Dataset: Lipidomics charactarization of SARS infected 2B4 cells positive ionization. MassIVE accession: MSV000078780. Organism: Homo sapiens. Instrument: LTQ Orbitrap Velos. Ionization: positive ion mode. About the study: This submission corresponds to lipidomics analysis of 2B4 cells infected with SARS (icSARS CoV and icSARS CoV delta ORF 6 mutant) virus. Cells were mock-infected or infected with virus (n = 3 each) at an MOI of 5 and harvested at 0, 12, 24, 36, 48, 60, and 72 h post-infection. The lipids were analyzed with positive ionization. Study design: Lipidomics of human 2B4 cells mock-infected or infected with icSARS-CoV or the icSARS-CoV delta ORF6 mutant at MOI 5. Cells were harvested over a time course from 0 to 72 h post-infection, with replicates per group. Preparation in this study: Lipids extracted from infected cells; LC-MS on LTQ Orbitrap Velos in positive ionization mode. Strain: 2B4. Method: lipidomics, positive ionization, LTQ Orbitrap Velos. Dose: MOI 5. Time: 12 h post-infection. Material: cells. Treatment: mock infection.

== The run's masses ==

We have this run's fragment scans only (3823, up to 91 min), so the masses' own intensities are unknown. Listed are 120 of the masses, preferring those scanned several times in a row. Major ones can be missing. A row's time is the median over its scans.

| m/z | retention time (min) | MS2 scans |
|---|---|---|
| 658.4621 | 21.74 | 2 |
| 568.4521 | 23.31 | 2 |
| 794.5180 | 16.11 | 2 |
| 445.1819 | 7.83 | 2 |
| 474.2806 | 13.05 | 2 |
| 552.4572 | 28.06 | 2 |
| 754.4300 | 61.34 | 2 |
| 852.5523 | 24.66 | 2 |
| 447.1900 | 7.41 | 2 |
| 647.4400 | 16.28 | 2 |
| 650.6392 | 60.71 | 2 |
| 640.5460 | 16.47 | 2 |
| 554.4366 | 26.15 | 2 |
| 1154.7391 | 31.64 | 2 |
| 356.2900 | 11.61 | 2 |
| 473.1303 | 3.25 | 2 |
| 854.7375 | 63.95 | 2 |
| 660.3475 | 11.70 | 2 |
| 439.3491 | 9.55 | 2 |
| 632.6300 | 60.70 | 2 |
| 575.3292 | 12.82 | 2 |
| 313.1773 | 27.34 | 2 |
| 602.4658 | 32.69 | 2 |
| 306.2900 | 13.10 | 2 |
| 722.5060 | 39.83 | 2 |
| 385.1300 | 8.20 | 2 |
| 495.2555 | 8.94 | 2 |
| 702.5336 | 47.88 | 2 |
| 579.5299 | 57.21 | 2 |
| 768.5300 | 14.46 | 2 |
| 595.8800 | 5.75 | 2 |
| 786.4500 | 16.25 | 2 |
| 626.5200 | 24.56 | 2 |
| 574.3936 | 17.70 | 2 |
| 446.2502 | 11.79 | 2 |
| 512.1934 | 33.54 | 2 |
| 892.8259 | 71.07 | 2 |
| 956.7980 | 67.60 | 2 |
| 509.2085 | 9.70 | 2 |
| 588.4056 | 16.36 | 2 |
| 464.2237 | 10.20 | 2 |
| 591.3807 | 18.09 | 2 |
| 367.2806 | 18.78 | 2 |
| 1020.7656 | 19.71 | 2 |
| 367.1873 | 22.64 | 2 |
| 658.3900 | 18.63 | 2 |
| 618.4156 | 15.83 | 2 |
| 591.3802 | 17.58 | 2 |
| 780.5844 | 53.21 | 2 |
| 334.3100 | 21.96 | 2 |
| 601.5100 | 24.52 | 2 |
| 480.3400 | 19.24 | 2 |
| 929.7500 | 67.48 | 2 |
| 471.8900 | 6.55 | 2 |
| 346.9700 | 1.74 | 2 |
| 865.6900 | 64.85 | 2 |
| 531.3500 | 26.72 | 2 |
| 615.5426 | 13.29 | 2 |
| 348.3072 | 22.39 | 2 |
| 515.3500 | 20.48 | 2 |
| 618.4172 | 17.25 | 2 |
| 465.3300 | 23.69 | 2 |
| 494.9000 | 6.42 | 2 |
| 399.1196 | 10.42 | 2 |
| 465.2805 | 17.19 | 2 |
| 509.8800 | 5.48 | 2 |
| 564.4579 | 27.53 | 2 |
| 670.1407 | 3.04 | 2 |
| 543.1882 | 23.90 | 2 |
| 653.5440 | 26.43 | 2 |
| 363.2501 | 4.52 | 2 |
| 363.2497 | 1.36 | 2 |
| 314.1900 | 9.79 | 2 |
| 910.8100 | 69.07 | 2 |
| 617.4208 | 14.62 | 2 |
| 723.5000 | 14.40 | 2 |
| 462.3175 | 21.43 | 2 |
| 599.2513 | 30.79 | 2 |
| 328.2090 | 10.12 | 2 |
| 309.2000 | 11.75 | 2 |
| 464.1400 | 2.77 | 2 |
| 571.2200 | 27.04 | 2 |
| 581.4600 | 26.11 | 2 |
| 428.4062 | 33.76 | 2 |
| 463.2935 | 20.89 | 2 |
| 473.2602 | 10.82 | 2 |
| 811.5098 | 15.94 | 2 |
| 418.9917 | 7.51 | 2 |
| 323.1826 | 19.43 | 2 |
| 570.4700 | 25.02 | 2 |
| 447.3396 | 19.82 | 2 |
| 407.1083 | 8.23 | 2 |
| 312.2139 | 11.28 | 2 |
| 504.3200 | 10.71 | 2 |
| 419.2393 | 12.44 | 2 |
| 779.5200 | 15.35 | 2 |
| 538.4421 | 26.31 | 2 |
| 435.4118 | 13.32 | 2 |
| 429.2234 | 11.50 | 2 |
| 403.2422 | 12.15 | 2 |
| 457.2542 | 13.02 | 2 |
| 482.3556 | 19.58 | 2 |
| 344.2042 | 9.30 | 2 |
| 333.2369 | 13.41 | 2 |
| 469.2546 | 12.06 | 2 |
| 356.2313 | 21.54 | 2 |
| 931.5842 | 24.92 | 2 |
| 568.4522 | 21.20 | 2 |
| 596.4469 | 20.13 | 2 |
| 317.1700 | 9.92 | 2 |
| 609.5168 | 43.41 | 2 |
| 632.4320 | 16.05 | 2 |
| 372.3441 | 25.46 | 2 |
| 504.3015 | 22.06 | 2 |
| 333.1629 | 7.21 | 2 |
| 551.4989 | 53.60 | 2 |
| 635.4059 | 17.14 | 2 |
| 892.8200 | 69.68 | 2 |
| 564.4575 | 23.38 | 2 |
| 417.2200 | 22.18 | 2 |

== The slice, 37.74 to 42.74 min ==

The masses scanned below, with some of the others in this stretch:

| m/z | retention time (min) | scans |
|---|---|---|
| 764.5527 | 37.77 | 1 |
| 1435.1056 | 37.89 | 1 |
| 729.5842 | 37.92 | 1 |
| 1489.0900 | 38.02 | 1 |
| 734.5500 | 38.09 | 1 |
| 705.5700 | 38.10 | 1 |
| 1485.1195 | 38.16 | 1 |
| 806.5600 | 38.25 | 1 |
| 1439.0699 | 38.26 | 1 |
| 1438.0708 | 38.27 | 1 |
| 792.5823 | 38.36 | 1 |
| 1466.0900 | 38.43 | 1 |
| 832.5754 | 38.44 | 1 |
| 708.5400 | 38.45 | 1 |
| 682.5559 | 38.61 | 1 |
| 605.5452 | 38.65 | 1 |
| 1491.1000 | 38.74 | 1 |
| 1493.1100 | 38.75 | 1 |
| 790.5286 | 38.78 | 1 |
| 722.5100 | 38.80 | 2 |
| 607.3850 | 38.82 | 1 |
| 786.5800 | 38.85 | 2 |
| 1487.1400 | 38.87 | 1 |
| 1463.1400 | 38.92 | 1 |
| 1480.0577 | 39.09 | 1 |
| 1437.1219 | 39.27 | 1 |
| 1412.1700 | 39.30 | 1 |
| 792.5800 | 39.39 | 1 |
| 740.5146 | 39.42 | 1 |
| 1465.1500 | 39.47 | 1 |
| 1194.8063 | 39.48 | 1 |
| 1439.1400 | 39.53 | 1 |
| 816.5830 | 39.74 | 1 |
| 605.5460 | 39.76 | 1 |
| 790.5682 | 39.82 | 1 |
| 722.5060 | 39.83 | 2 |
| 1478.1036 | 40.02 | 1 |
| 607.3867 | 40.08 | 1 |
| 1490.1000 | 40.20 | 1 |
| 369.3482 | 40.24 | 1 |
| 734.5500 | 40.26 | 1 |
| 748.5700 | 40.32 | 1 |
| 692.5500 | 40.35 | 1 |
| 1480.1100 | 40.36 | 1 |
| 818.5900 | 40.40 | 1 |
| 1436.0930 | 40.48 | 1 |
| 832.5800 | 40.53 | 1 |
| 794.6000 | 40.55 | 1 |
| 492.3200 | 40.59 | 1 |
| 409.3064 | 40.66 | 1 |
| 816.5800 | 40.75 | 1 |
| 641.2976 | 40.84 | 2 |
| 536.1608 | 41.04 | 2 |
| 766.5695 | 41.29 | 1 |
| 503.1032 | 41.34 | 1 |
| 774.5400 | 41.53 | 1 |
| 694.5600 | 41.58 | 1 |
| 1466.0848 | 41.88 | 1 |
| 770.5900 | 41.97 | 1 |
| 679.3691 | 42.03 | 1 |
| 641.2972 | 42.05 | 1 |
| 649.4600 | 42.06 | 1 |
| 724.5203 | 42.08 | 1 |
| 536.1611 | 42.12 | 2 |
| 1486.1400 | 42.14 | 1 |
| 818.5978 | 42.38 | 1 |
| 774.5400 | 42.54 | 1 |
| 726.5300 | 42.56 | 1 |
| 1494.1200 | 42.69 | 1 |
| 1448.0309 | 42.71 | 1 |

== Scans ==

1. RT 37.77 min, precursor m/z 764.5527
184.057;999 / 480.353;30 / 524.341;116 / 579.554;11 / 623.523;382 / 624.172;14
Tentative composition C44H79NO7P+.

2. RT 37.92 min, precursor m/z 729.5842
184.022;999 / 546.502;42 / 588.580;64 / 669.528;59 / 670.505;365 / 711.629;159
Tentative composition C41H82N2O6P+. A better scan would help confirm this.

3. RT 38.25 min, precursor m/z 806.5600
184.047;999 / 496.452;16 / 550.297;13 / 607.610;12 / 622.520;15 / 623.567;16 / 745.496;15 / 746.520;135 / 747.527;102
Tentative composition C46H81NO8P+. A better scan would help confirm this.

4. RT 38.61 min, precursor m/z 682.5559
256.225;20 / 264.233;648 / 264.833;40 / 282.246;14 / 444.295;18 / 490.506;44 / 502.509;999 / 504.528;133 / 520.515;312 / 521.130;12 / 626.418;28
Reads as inorganic or metal-containing ion. (p = 0.80)

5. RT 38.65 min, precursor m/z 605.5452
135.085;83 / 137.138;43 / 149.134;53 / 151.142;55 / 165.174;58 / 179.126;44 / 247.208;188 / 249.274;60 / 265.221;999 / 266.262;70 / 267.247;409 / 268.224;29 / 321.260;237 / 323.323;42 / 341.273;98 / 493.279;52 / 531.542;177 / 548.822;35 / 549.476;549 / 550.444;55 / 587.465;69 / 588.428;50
Ion formula C39H73O4+; adduct and structure open. A better scan would help confirm this.

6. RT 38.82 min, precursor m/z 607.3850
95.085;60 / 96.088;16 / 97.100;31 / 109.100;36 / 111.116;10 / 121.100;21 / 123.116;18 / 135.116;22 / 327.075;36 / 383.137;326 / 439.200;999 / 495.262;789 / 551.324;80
Likely formula C38H55O4P ([M+H]+, ion C38H56O4P+). (p = 0.86).
Fragment ions: 95.085 C7H11+ | 383.137 C22H24O4P+ | 439.200 C26H32O4P+ | 495.262 C30H40O4P+ | 551.324 C34H48O4P+
Chance of each structure for C38H55O4P [M+H]+: CC(C)(C)c1ccc(OP(=O)(Oc2ccc(C(C)(C)C)cc2C(C)(C)C)Oc2ccc(C(C)(C)C)cc2C(C)(C)C)cc1 (in silico): 0.16 | (2-tert-butylphenyl) bis(2,4-ditert-butylphenyl) phosphate, CC(C)(C)c1ccc(OP(=O)(Oc2ccccc2C(C)(C)C)Oc2ccc(C(C)(C)C)cc2C(C)(C)C)c(C(C)(C)C)c1: 0.04 | not listed: 0.80

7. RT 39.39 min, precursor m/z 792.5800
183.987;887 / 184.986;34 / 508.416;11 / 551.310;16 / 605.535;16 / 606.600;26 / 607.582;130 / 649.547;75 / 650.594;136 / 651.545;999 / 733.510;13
Tentative composition C46H83NO7P+. A better scan would help confirm this.

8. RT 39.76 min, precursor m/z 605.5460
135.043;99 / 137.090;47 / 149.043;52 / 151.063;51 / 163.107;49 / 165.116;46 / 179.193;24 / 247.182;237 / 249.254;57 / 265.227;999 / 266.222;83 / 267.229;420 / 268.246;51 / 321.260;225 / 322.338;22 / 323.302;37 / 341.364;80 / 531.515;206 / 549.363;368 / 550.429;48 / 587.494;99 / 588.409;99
Ion formula C39H73O4+; adduct and structure open. A better scan would help confirm this.

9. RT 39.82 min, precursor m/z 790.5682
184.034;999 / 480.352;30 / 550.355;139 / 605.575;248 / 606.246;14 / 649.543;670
Tentative composition C46H81NO7P+. A better scan would help confirm this. Some main peaks are unassigned, so the spectrum may be mixed.

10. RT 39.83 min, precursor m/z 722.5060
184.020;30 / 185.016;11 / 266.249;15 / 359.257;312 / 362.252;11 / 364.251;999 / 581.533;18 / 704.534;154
Ion formula C41H73NO7P+; adduct and structure open. A better scan would help confirm this. (p = 0.98).
Fragment ions: 359.257 C23H35O3+

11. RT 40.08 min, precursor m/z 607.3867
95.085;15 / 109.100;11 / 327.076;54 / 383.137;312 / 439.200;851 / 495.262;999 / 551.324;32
Likely formula C38H55O4P ([M+H]+, ion C38H56O4P+). (p = 0.87). Class: Organic phosphoric acids and derivatives.
Fragment ions: 327.076 C18H16O4P+ | 383.137 C22H24O4P+ | 439.200 C26H32O4P+ | 495.262 C30H40O4P+
Chance of each structure for C38H55O4P [M+H]+: CC(C)(C)c1ccc(OP(=O)(Oc2ccc(C(C)(C)C)cc2C(C)(C)C)Oc2ccc(C(C)(C)C)cc2C(C)(C)C)cc1 (in silico): 0.16 | (2-tert-butylphenyl) bis(2,4-ditert-butylphenyl) phosphate, CC(C)(C)c1ccc(OP(=O)(Oc2ccccc2C(C)(C)C)Oc2ccc(C(C)(C)C)cc2C(C)(C)C)c(C(C)(C)C)c1: 0.04 | not listed: 0.80

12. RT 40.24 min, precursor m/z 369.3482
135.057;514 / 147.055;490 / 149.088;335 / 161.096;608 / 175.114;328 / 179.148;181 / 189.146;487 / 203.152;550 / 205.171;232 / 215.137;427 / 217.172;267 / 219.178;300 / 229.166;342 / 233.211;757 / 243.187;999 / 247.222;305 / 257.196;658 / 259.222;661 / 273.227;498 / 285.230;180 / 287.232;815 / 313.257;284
Tentative composition C27H45+. A better scan would help confirm this. Some main peaks are unassigned, so the spectrum may be mixed.

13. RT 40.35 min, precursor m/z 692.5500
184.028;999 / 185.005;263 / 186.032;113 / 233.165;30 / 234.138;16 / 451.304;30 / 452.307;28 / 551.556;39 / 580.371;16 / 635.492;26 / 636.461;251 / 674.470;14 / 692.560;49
Tentative composition C38H79NO7P+. A better scan would help confirm this. (p = 0.79).
Fragment ions: 184.028 C8H9O3P+• | 692.560 C38H79NO7P+ (precursor)

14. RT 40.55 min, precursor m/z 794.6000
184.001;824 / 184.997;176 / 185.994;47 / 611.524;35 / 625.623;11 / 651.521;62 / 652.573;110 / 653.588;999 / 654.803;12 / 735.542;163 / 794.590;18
Ion formula C46H85NO7P+; adduct and structure open. A better scan would help confirm this.

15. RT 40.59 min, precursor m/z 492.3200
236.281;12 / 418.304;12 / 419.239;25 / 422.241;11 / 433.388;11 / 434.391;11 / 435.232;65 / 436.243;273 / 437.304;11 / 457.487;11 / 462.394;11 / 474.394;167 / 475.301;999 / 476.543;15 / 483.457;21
Tentative composition C28H47NO4P+. This ion alone may not settle the call.

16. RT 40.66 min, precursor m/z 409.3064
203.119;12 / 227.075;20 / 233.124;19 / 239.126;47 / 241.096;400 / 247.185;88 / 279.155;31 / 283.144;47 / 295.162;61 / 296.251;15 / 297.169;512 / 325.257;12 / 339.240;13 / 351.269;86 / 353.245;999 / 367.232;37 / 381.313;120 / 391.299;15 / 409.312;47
Tentative composition C28H41O2+. (p = 0.70).
Fragment ions: 353.245 C24H33O2+ | 381.313 C27H41O+
Chance of each structure for C28H40O2 [M+H]+: CC(C)(C)C1=CC(=C2C=C(C(C)(C)C)C(=O)C(C(C)(C)C)=C2)C=C(C(C)(C)C)C1=O: 0.43 | CC(C)(C)C1=CC(=C2C=C(C(C)(C)C)C(=O)C(C(C)(C)C)=C2)C(=O)C(C(C)(C)C)=C1: 0.05 | CC(C)(C)C1=CC(=C2C(C(C)(C)C)=CC(=O)C=C2C(C)(C)C)C=C(C(C)(C)C)C1=O: 0.04 | not listed: 0.48

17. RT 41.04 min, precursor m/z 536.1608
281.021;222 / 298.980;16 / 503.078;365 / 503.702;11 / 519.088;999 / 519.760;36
Reads as siloxane background ion. A better scan would help confirm this. (p = 0.93)

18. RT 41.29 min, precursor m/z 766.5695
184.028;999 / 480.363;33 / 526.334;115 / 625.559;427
Tentative composition C44H81NO7P+. A better scan would help confirm this.

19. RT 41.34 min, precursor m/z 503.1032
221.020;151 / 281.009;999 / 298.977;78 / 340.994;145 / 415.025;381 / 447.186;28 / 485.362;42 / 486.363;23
Reads as siloxane background ion. A better scan would help confirm this. (p = 0.93)

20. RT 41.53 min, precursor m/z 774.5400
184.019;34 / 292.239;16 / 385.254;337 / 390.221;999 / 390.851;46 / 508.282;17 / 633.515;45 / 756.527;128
Tentative composition C45H77NO7P+. A better scan would help confirm this.

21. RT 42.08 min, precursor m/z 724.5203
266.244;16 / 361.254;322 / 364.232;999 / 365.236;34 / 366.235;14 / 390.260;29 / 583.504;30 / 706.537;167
Tentative composition C41H75NO7P+. A better scan would help confirm this.

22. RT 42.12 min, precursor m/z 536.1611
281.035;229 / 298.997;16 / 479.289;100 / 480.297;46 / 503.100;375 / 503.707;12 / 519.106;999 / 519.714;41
Reads as siloxane background ion. A better scan would help confirm this. (p = 0.93)

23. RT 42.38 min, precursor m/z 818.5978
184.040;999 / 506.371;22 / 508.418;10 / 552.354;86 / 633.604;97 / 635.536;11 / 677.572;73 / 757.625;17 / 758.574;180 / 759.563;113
Tentative composition C48H85NO7P+. A better scan would help confirm this.

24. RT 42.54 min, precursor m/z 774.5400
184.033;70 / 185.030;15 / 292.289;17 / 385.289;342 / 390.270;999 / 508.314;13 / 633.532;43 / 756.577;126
Tentative composition C45H77NO7P+. A better scan would help confirm this.

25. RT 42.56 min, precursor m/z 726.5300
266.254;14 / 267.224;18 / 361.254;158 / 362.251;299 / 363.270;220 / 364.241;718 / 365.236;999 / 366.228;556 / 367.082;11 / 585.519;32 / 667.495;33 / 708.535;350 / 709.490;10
Tentative composition C41H75NO7P+. What was isolated is the M+2 isotope of that ion.

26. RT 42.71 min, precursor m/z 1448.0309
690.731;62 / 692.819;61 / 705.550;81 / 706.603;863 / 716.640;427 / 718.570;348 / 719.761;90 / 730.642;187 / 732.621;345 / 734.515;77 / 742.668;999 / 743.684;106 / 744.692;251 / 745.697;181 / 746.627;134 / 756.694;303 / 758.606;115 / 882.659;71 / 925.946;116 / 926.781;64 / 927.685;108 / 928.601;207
Tentative composition C82H149N2O14P2+. This ion alone may not settle the call. Some main peaks are unassigned, so the spectrum may be mixed.

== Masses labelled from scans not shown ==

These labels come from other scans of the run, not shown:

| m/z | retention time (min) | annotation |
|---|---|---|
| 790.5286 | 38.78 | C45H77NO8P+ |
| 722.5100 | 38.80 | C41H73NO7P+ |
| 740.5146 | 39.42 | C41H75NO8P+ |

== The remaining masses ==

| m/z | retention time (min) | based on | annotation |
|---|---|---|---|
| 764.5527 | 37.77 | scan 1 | tentatively C44H79NO7P+ |
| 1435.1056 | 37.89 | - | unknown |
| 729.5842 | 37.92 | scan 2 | tentatively C41H82N2O6P+ |
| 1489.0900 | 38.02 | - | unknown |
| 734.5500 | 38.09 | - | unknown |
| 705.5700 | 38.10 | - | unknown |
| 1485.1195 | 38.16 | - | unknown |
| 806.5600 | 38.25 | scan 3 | tentatively C46H81NO8P+ |
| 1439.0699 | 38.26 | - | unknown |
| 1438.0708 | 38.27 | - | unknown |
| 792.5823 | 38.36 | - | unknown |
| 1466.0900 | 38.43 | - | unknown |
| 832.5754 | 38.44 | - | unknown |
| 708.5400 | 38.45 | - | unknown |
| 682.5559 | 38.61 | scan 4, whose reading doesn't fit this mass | unknown |
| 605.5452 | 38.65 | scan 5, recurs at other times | probably C39H73O4+ (perhaps background, or a peak's tail) |
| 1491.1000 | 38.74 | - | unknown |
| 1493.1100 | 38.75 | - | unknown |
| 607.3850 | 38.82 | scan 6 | probably C38H55O4P [M+H]+ |
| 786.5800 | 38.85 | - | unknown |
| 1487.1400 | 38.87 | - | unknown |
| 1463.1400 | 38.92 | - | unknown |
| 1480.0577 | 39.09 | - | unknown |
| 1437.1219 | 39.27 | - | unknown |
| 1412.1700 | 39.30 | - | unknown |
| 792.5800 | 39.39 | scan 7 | tentatively C46H83NO7P+ |
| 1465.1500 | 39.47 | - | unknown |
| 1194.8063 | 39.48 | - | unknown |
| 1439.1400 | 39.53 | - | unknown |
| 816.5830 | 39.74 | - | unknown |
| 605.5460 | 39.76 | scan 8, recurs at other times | probably C39H73O4+ (perhaps background, or a peak's tail) |
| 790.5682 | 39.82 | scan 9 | tentatively C46H81NO7P+ (the spectrum may be mixed) |
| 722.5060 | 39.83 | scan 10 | probably C41H73NO7P+ |
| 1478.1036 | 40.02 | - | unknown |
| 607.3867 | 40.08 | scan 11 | probably C38H55O4P [M+H]+ |
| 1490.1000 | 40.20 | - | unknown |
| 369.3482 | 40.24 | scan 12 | tentatively C27H45+ (the spectrum may be mixed) |
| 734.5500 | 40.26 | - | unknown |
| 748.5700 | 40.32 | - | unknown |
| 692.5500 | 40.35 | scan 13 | tentatively C38H79NO7P+ |
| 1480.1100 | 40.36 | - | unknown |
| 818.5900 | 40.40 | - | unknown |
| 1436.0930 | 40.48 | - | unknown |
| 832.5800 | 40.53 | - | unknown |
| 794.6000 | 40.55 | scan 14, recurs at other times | probably C46H85NO7P+ (perhaps background, or a peak's tail) |
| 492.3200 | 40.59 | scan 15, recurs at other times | tentatively C28H47NO4P+ (perhaps background, or a peak's tail) |
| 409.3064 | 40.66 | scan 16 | tentatively C28H41O2+ |
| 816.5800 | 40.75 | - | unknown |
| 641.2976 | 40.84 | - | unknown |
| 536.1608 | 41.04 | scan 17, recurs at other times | probably a siloxane background ion (perhaps background, or a peak's tail) |
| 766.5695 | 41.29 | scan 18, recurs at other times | tentatively C44H81NO7P+ (perhaps background, or a peak's tail) |
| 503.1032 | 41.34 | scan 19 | probably a siloxane background ion |
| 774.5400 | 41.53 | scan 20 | tentatively C45H77NO7P+ |
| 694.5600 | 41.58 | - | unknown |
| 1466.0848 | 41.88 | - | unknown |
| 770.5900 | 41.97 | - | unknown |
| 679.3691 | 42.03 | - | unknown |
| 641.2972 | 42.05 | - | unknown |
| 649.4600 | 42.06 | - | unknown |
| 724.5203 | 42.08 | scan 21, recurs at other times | tentatively C41H75NO7P+ (perhaps background, or a peak's tail) |
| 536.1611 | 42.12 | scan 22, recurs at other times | probably a siloxane background ion (perhaps background, or a peak's tail) |
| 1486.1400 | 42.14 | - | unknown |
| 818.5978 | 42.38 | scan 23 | tentatively C48H85NO7P+ |
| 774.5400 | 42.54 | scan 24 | tentatively C45H77NO7P+ |
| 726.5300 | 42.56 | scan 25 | perhaps an isotope peak of C41H75NO7P+ |
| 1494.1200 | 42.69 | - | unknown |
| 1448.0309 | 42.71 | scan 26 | tentatively C82H149N2O14P2+ (the spectrum may be mixed) |